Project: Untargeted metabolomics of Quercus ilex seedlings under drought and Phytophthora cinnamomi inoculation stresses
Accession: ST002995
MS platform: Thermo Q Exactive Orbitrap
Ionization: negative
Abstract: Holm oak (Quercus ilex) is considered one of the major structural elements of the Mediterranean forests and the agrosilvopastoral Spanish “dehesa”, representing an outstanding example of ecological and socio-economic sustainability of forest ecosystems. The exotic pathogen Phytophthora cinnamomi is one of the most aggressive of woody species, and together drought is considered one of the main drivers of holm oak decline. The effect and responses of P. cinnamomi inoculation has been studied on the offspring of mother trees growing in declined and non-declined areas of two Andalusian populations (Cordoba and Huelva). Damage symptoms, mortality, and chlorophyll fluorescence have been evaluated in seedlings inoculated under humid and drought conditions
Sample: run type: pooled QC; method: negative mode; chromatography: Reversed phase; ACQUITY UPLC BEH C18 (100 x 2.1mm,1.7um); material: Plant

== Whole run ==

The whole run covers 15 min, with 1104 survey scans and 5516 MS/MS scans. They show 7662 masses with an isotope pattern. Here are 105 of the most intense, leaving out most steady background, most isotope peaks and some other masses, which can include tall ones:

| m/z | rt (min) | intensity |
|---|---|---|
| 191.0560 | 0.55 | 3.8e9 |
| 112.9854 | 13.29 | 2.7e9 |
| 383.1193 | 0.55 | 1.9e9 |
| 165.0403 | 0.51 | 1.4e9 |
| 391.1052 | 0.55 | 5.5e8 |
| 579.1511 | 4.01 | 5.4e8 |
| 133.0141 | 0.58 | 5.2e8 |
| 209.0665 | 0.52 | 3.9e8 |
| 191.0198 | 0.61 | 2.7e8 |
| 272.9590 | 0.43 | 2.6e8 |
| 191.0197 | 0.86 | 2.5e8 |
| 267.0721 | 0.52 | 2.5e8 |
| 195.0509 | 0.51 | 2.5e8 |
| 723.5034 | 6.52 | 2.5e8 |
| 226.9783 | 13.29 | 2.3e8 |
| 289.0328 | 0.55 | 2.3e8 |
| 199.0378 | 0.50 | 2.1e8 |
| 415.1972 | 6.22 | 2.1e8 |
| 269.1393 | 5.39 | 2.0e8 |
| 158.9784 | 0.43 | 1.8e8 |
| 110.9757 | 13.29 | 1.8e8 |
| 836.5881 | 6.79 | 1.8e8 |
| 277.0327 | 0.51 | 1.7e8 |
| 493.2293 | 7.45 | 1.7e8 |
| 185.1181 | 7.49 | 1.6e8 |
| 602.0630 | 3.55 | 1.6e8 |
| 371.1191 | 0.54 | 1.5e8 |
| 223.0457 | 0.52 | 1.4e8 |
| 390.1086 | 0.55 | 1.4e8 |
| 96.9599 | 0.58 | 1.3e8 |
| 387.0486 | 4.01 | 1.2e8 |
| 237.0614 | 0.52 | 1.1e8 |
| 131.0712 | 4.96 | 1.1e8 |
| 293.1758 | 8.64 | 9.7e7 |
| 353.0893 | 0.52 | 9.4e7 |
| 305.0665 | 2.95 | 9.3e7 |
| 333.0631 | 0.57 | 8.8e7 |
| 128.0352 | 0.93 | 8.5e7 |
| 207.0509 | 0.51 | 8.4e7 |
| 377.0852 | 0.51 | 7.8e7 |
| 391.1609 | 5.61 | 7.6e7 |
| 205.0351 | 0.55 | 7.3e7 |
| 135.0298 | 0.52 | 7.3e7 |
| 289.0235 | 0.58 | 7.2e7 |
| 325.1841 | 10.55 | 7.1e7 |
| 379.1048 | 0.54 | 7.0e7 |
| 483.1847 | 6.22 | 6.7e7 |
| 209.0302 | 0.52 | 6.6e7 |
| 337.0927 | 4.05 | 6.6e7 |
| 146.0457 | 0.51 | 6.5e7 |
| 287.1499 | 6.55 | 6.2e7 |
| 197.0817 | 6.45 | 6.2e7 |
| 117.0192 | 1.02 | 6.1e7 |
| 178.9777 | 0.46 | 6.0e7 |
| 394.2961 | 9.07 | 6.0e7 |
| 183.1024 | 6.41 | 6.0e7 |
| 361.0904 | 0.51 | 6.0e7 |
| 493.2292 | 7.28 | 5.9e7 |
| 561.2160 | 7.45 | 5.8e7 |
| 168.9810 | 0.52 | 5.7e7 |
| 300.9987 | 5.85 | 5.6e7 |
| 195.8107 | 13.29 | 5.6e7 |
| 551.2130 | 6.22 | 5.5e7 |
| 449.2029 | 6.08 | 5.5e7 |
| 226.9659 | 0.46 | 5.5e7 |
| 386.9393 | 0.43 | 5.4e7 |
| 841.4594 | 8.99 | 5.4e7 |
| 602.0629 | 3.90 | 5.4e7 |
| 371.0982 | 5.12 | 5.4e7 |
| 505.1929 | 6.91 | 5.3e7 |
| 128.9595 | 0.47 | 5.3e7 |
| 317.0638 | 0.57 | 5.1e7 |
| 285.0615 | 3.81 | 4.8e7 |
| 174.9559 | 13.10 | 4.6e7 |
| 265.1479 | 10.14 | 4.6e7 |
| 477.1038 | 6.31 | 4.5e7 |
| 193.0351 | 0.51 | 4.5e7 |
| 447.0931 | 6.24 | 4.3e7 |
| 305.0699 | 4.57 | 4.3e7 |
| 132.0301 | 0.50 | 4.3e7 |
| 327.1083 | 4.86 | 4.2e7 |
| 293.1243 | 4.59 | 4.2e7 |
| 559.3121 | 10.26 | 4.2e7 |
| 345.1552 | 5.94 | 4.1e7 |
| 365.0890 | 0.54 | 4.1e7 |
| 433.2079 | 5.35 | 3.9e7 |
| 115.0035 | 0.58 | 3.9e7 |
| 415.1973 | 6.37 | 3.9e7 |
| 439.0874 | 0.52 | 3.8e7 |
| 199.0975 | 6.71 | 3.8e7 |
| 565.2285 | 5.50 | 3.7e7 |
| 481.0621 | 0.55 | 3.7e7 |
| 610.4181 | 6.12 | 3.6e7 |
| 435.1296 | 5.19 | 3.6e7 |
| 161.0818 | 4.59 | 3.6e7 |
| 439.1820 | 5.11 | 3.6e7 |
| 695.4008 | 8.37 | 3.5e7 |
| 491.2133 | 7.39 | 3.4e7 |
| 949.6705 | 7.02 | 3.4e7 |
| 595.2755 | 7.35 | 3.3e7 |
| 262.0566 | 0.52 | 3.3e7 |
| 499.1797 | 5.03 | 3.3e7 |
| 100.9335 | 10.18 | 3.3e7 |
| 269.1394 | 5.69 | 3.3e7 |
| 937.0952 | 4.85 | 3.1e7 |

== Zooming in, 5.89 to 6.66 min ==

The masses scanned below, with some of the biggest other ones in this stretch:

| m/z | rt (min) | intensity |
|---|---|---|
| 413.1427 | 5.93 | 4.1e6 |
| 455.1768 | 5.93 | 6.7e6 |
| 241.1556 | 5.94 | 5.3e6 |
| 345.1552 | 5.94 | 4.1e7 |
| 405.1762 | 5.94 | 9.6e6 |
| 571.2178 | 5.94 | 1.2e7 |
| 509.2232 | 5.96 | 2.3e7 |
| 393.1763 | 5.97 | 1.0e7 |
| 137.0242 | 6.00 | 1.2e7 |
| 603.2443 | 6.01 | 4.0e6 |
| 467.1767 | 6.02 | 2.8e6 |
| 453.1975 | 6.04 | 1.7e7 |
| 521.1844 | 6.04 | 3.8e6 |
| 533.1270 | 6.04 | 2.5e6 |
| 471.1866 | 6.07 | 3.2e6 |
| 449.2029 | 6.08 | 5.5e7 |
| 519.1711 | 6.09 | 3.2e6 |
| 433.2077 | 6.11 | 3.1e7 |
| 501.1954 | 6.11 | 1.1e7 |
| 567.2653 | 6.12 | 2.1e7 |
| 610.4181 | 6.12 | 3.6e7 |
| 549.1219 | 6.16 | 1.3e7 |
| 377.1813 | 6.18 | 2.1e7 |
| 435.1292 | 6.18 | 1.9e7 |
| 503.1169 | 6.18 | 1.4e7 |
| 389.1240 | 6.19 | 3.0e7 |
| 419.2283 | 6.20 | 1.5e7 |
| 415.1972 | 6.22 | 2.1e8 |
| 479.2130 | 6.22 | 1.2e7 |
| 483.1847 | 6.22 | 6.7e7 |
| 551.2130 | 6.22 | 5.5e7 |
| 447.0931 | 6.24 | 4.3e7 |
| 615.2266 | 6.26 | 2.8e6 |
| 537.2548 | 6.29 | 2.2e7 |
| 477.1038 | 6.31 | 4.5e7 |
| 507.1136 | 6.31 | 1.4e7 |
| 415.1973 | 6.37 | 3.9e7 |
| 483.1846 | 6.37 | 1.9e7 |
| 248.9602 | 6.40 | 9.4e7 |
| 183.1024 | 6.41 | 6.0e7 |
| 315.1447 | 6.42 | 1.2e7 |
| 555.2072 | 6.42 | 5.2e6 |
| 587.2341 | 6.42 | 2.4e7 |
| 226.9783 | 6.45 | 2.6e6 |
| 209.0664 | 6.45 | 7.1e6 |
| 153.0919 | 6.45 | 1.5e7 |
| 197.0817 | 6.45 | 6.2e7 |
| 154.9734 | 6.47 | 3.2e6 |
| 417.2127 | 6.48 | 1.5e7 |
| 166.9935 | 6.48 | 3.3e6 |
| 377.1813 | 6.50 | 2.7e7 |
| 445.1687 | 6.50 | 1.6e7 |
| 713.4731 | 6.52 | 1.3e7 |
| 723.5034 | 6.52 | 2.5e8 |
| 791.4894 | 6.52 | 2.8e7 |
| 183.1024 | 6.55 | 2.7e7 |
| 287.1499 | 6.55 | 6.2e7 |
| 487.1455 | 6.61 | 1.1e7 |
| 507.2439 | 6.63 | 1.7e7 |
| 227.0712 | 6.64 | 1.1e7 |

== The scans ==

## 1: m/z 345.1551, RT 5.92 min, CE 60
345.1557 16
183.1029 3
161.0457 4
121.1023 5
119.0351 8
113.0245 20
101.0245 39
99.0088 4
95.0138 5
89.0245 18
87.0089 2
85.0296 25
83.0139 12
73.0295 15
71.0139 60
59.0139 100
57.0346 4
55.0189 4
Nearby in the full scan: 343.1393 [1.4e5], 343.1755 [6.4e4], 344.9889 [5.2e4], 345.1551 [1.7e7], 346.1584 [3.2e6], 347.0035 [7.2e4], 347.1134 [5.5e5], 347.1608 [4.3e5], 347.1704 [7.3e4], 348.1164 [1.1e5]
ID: Composition C16H25O8-; not identified further. (p = 1.00).
Annotated peaks:
345.1557 C16H25O8- (precursor)
161.0457 C6H9O5-
121.1023 C9H13-
119.0351 C4H7O4-
113.0245 C5H5O3-
101.0245 C4H5O3-
99.0088 C4H3O3-
95.0138 C5H3O2-
89.0245 C3H5O3-
85.0296 C4H5O2-
83.0139 C4H3O2-
73.0295 C3H5O2-
71.0139 C3H3O2-
59.0139 C2H3O2-

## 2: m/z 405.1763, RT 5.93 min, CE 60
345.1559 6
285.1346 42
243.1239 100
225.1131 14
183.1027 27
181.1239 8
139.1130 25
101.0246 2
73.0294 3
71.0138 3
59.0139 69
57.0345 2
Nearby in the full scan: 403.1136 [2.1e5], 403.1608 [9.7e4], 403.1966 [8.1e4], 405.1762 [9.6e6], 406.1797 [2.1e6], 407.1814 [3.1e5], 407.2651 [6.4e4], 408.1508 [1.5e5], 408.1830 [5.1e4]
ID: Ion C18H29O10-, likely [M-H]- of C18H30O10; structure open. (p = 0.98).
Annotated peaks:
345.1559 C16H25O8- (loss of C2H4O2)
285.1346 C14H21O6-
243.1239 C12H19O5-
225.1131 C12H17O4-
183.1027 C10H15O3-
181.1239 C11H17O2-
139.1130 C9H15O-
59.0139 C2H3O2-

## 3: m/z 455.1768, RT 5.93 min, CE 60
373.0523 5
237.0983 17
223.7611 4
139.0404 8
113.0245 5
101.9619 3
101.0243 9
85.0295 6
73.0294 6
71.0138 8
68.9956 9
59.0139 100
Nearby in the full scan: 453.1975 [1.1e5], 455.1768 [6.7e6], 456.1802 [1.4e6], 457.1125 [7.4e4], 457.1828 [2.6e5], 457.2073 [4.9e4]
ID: Tentative composition C18H31O13-. (p = 0.79).
Annotated peaks:
237.0983 C9H17O7-
139.0404 C7H7O3-
113.0245 C5H5O3-
101.0243 C4H5O3-
85.0295 C4H5O2-
73.0294 C3H5O2-
71.0138 C3H3O2-
59.0139 C2H3O2-

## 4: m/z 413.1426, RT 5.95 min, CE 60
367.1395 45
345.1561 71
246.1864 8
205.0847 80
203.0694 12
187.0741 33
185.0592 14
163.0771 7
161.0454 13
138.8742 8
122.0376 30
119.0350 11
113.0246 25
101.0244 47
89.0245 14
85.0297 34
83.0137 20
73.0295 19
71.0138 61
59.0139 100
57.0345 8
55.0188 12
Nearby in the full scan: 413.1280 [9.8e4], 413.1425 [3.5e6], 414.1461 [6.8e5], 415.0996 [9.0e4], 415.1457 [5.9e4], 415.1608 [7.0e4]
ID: Composition C17H26NaO10-; not identified further. This ion alone may not settle the call. (p = 0.97).
Annotated peaks:
345.1561 C16H25O8- (loss of CHNaO2)
205.0847 C10H14NaO3-
203.0694 C10H12NaO3-
187.0741 C10H12NaO2-
185.0592 C10H10NaO2-
163.0771 C10H11O2-
161.0454 C6H9O5-
122.0376 C7H6O2-•
119.0350 C4H7O4-
113.0246 C5H5O3-
101.0244 C4H5O3-
89.0245 C3H5O3-
85.0297 C4H5O2-
83.0137 C4H3O2-
73.0295 C3H5O2-
71.0138 C3H3O2-
59.0139 C2H3O2-
57.0345 C3H5O-
55.0188 C3H3O-

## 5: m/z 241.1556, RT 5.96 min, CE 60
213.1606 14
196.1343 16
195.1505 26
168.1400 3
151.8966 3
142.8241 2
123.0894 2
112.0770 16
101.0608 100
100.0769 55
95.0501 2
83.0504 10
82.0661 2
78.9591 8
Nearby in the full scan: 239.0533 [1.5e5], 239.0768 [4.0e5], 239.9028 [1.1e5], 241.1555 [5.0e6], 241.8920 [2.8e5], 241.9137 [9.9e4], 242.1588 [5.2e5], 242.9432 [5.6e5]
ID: Composition C12H21N2O3-; not identified further. (p = 0.97).
Annotated peaks:
213.1606 C11H21N2O2- (loss of CO)
196.1343 C11H18NO2- (loss of CH3NO)
195.1505 C11H19N2O- (loss of CH2O2)
112.0770 C6H10NO-
101.0608 C5H9O2-
100.0769 C5H10NO-
83.0504 C5H7O-

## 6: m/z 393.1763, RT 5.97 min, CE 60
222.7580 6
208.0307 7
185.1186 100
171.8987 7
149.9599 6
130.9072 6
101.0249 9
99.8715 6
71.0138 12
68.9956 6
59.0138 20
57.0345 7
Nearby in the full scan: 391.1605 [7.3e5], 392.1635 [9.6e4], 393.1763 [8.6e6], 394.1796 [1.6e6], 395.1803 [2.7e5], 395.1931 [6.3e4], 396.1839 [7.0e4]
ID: Composition C17H29O10-; not identified further. (p = 1.00).
Annotated peaks:
185.1186 C10H17O3-
101.0249 C4H5O3-
71.0138 C3H3O2-
59.0138 C2H3O2-
57.0345 C3H5O-

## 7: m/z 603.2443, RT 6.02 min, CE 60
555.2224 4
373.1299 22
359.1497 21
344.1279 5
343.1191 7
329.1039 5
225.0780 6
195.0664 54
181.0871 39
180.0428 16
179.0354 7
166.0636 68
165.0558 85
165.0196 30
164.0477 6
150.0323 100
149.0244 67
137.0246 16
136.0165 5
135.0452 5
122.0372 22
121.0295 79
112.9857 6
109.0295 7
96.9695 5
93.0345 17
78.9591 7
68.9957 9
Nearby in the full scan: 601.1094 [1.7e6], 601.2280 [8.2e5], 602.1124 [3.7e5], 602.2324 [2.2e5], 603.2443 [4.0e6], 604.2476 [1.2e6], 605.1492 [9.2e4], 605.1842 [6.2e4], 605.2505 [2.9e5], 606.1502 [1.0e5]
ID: Ion C31H39O12-, likely [M-H]- of C31H40O12; structure open. (p = 0.97). Likely class: Dibenzylbutane lignans.
Possible structures for C31H40O12 [M-H]- (probability):
0.18 COc1cc(C(O)C(CO)Oc2ccc(C(O)C(CO)Oc3c(OC)cc(CCCO)cc3OC)cc2OC)ccc1O
0.11 COc1cc(C(O)C(CO)Oc2c(OC)cc(C(O)C(CO)Oc3ccc(CCCO)cc3OC)cc2OC)ccc1O (in silico)
0.71 none of these
Annotated peaks:
555.2224 C30H35O10- (loss of CH4O2)
373.1299 C20H21O7-
359.1497 C20H23O6-
343.1191 C19H19O6-
329.1039 C18H17O6-
195.0664 C10H11O4-
181.0871 C10H13O3-
180.0428 C9H8O4-•
179.0354 C9H7O4-
166.0636 C9H10O3-•
165.0558 C9H9O3-
165.0196 C8H5O4-
150.0323 C8H6O3-•
149.0244 C8H5O3-
137.0246 C7H5O3-
135.0452 C8H7O2-
122.0372 C7H6O2-•
121.0295 C7H5O2-
109.0295 C6H5O2-
93.0345 C6H5O-

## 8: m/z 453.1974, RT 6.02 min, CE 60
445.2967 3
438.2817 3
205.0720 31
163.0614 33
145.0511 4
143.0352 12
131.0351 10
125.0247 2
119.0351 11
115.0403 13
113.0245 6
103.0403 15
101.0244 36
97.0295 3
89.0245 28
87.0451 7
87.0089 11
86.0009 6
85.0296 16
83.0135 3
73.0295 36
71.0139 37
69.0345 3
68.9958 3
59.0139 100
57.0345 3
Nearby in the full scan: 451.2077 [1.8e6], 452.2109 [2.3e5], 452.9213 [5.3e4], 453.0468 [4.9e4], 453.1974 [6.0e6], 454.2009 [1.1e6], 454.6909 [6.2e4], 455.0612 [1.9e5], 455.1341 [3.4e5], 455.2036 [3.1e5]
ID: Composition C19H33O12-; not identified further. (p = 1.00).
Annotated peaks:
205.0720 C8H13O6-
163.0614 C6H11O5-
145.0511 C6H9O4-
143.0352 C6H7O4-
131.0351 C5H7O4-
119.0351 C4H7O4-
115.0403 C5H7O3-
113.0245 C5H5O3-
103.0403 C4H7O3-
101.0244 C4H5O3-
89.0245 C3H5O3-
87.0451 C4H7O2-
87.0089 C3H3O3-
85.0296 C4H5O2-
73.0295 C3H5O2-
71.0139 C3H3O2-
59.0139 C2H3O2-

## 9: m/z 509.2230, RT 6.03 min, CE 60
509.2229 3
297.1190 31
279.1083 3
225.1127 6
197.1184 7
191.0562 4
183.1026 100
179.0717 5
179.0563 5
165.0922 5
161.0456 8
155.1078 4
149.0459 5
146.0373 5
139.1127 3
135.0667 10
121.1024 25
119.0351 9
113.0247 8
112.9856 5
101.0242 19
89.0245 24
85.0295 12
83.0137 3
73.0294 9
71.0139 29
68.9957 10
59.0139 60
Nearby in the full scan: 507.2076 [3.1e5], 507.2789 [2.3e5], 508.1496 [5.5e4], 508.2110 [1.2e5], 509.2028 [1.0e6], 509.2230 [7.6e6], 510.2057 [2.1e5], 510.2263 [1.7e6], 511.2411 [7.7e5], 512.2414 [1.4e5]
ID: Composition C22H37O13-; not identified further. (p = 1.00).
Annotated peaks:
509.2229 C22H37O13- (precursor)
297.1190 C11H21O9-
225.1127 C12H17O4-
197.1184 C11H17O3-
183.1026 C10H15O3-
179.0717 C10H11O3-
179.0563 C6H11O6-
165.0922 C10H13O2-
161.0456 C6H9O5-
149.0459 C5H9O5-
135.0667 C5H11O4-
121.1024 C9H13-
119.0351 C4H7O4-
113.0247 C5H5O3-
101.0242 C4H5O3-
89.0245 C3H5O3-
85.0295 C4H5O2-
73.0294 C3H5O2-
71.0139 C3H3O2-
59.0139 C2H3O2-

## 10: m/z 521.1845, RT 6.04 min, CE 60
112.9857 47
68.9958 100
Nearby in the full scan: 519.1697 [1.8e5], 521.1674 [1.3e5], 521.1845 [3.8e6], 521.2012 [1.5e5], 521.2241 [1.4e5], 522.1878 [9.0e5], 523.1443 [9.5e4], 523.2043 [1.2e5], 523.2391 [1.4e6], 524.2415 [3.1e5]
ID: Tentative composition C20H34NaO14-. This ion alone may not settle the call. (p = 0.79).
Annotated peaks:
112.9857 C2H2NaO4-
68.9958 CH2NaO2-

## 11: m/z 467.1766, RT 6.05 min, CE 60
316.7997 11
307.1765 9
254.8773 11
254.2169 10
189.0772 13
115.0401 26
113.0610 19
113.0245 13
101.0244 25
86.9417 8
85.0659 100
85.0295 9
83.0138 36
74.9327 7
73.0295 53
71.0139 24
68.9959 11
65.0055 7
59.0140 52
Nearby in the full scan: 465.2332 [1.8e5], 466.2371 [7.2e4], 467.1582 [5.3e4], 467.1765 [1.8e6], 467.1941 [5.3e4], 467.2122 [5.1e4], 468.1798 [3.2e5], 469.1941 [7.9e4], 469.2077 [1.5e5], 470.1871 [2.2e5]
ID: Composition C19H31O13-; not identified further. (p = 0.98).
Annotated peaks:
307.1765 C14H27O7-
189.0772 C8H13O5-
115.0401 C5H7O3-
113.0610 C6H9O2-
113.0245 C5H5O3-
101.0244 C4H5O3-
85.0659 C5H9O-
85.0295 C4H5O2-
83.0138 C4H3O2-
73.0295 C3H5O2-
71.0139 C3H3O2-
59.0140 C2H3O2-

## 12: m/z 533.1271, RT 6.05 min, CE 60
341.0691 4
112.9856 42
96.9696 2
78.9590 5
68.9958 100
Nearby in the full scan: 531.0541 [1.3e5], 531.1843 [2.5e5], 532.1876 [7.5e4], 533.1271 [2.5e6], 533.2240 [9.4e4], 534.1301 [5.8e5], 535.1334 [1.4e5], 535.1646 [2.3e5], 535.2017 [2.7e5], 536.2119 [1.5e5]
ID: Ion C23H24F3O11-, likely [M+CF3COO]- of C21H24O9; structure open. (p = 0.91). Likely class: Organooxygen compounds. This ion alone may not settle the call.
Annotated peaks:
112.9856 C2F3O2-
68.9958 CF3-

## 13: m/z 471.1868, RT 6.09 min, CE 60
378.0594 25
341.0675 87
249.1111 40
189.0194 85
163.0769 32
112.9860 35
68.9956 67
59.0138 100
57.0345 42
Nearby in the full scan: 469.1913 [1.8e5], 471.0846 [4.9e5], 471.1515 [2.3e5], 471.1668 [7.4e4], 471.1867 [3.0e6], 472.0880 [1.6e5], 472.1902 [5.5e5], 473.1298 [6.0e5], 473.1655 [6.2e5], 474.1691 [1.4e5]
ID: Tentative composition C22H31O11-. This scan alone may not settle the call. (p = 0.78).
Annotated peaks:
163.0769 C10H11O2-
59.0138 C2H3O2-
57.0345 C3H5O-

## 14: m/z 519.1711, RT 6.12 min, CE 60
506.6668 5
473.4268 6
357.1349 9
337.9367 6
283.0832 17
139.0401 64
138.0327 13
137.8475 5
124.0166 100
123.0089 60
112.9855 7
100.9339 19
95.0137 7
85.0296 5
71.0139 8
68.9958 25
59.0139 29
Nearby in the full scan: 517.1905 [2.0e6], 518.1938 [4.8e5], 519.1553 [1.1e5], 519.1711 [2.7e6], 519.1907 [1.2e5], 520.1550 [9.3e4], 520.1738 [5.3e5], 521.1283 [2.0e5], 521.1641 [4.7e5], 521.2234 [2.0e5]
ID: Tentative composition C22H31O14-. (p = 0.53).
Annotated peaks:
357.1349 C20H21O6-
283.0832 C13H15O7-
139.0401 C7H7O3-
138.0327 C7H6O3-•
124.0166 C6H4O3-•
95.0137 C5H3O2-
85.0296 C4H5O2-
71.0139 C3H3O2-
59.0139 C2H3O2-

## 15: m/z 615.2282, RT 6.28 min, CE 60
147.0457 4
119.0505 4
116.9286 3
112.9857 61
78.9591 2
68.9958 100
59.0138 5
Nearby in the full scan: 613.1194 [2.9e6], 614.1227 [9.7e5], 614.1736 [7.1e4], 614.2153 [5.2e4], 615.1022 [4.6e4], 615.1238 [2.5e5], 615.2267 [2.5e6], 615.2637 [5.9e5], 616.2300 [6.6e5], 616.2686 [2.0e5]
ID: Tentative composition C28H39O15-. This ion alone may not settle the call. Much of the strong signal is not assigned to this ion.

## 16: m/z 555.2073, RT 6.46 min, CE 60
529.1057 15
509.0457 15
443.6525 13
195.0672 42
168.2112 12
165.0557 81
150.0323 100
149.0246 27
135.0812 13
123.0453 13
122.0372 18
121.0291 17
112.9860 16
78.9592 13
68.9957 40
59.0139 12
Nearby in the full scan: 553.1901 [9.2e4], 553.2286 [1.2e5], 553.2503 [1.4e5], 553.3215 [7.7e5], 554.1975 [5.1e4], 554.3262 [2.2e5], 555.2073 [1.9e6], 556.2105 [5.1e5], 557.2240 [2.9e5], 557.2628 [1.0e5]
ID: Tentative composition C26H35O13-. (p = 0.64).
Annotated peaks:
195.0672 C10H11O4-
165.0557 C9H9O3-
150.0323 C8H6O3-•
149.0246 C8H5O3-
135.0812 C9H11O-
123.0453 C7H7O2-
122.0372 C7H6O2-•
121.0291 C7H5O2-
59.0139 C2H3O2-

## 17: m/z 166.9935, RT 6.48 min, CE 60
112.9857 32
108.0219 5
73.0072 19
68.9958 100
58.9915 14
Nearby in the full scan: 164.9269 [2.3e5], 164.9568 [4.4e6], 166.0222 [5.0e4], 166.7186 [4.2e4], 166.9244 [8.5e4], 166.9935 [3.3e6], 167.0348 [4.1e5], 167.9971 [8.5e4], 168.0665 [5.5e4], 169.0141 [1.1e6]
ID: [M-H]- of C3H2F6O, probably Hexafluoro-2-propanol, OC(C(F)(F)F)C(F)(F)F. (p = 0.72).
Possible structures for C3H2F6O [M-H]- (probability):
0.72 Hexafluoro-2-propanol, OC(C(F)(F)F)C(F)(F)F
0.28 none of these
Annotated peaks:
68.9958 CF3- (loss of C2HF3O)

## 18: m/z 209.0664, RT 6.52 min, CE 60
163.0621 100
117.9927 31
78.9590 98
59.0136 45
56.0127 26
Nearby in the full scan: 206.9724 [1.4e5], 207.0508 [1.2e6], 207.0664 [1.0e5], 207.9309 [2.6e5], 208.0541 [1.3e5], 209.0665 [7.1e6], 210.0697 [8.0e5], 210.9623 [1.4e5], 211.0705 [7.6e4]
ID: Composition C7H13O7-; not identified further. This scan alone may not settle the call. Much of the strong signal is not assigned to this ion.

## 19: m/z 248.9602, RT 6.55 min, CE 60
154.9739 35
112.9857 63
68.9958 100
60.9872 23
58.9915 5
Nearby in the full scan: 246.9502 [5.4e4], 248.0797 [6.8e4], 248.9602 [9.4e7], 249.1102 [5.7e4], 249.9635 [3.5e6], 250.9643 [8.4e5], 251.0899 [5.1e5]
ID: Likely inorganic or metal-containing ion. (p = 0.80)

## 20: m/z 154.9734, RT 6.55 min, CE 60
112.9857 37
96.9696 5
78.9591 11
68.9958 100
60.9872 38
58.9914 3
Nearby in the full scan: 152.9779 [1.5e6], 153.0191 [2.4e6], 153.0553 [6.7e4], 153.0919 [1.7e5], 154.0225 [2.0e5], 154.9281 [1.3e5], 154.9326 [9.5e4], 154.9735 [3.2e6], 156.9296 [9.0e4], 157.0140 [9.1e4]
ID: Likely inorganic or metal-containing ion. (p = 0.80)

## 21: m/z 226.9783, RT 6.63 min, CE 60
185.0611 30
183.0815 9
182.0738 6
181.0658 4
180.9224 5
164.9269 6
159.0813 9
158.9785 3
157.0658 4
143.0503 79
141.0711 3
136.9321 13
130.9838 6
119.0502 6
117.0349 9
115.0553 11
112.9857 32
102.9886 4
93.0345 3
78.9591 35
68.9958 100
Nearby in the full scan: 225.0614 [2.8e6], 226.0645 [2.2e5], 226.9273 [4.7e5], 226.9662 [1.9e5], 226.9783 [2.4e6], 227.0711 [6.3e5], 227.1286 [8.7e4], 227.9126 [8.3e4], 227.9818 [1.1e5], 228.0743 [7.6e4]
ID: Composition C4HF6O4-; not identified further. This scan alone may not settle the call.

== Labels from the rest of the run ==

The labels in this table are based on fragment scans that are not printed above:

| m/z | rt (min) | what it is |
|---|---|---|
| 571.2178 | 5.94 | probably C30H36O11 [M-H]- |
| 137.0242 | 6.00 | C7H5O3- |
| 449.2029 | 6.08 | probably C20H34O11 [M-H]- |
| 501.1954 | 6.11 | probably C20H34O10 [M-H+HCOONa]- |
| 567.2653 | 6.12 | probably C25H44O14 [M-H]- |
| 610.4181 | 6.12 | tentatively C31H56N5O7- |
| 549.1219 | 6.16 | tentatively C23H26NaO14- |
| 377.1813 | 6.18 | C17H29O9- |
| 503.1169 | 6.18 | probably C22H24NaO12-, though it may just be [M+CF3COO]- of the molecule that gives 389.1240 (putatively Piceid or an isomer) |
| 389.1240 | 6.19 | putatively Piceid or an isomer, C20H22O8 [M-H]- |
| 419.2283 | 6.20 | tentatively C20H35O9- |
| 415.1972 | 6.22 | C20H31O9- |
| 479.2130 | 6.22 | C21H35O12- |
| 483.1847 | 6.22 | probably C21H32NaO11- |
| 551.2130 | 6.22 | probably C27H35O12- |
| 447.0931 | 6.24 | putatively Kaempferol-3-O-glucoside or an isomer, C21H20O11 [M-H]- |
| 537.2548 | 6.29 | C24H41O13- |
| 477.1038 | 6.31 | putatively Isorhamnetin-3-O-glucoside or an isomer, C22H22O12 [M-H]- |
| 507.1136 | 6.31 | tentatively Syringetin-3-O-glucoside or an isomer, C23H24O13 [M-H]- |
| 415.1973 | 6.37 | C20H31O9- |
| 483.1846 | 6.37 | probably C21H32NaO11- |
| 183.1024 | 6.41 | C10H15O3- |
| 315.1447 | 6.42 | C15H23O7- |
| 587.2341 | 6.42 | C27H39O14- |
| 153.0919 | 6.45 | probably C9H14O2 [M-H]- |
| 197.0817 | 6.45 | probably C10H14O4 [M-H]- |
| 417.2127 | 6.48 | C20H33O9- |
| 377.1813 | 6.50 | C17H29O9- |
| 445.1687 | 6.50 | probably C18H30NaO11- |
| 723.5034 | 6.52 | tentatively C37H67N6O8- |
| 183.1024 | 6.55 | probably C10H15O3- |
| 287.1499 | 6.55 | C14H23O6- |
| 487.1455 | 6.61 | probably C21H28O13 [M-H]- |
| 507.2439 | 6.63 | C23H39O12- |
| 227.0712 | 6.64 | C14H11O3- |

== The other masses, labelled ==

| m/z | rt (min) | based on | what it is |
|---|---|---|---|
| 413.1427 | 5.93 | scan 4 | probably C17H26NaO10- |
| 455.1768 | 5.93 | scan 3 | tentatively C18H31O13- |
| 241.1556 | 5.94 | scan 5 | C12H21N2O3- |
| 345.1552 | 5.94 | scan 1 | C16H25O8- |
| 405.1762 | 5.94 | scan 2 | probably C18H30O10 [M-H]- |
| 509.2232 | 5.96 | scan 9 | C22H37O13- |
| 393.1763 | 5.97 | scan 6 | C17H29O10- |
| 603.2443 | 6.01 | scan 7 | probably C31H40O12 [M-H]- |
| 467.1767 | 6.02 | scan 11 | C19H31O13- |
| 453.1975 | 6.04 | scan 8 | C19H33O12- |
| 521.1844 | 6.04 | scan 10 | tentatively C20H34NaO14- |
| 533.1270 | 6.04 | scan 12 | probably C21H24O9 [M+CF3COO]- |
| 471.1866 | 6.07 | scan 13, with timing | tentatively C22H31O11-, though it may just be [M+Na-2H]- of the molecule that gives 449.2029 (C20H34O11) |
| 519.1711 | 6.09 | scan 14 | tentatively C22H31O14- |
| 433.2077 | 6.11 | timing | probably [M-H]- of the molecule that gives 501.1954 (C20H34O10) |
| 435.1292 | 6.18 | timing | probably [M+HCOO]- of the molecule that gives 389.1240 (putatively Piceid or an isomer) |
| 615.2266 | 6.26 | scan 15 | tentatively C28H39O15- (the spectrum may be mixed) |
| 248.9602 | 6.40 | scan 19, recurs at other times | probably an inorganic or metal-containing ion (perhaps background, or a peak's tail) |
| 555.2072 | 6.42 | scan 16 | tentatively C26H35O13- |
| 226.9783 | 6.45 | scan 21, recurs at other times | probably C4HF6O4- (perhaps background, or a peak's tail) |
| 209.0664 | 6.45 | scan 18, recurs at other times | probably C7H13O7- (the spectrum may be mixed) (perhaps background, or a peak's tail) |
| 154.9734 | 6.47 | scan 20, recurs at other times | probably an inorganic or metal-containing ion (perhaps background, or a peak's tail) |
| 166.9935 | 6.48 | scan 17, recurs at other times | likely Hexafluoro-2-propanol, C3H2F6O [M-H]- (perhaps background, or a peak's tail) |
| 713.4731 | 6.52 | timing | probably [M+Cl]- of the molecule that gives 723.5034 (tentatively C36H66N6O6) |
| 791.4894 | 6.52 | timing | probably [M+HCOO+HCOONa]- of the molecule that gives 723.5034 (tentatively C36H66N6O6) |

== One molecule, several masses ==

- At 6.11 min, 2 masses probably come from one molecule, C20H34O10: 501.1954 [M-H+HCOONa]- and 433.2077 [M-H]-.
- At 6.19 min, 2 masses probably come from one molecule, putatively Piceid or an isomer (C20H22O8): 389.1240 [M-H]- and 435.1292 [M+HCOO]-.
- At 6.52 min, 3 masses probably come from one molecule, C36H66N6O6: 723.5034 [M+HCOO]-, 713.4731 [M+Cl]- and 791.4894 [M+HCOO+HCOONa]-.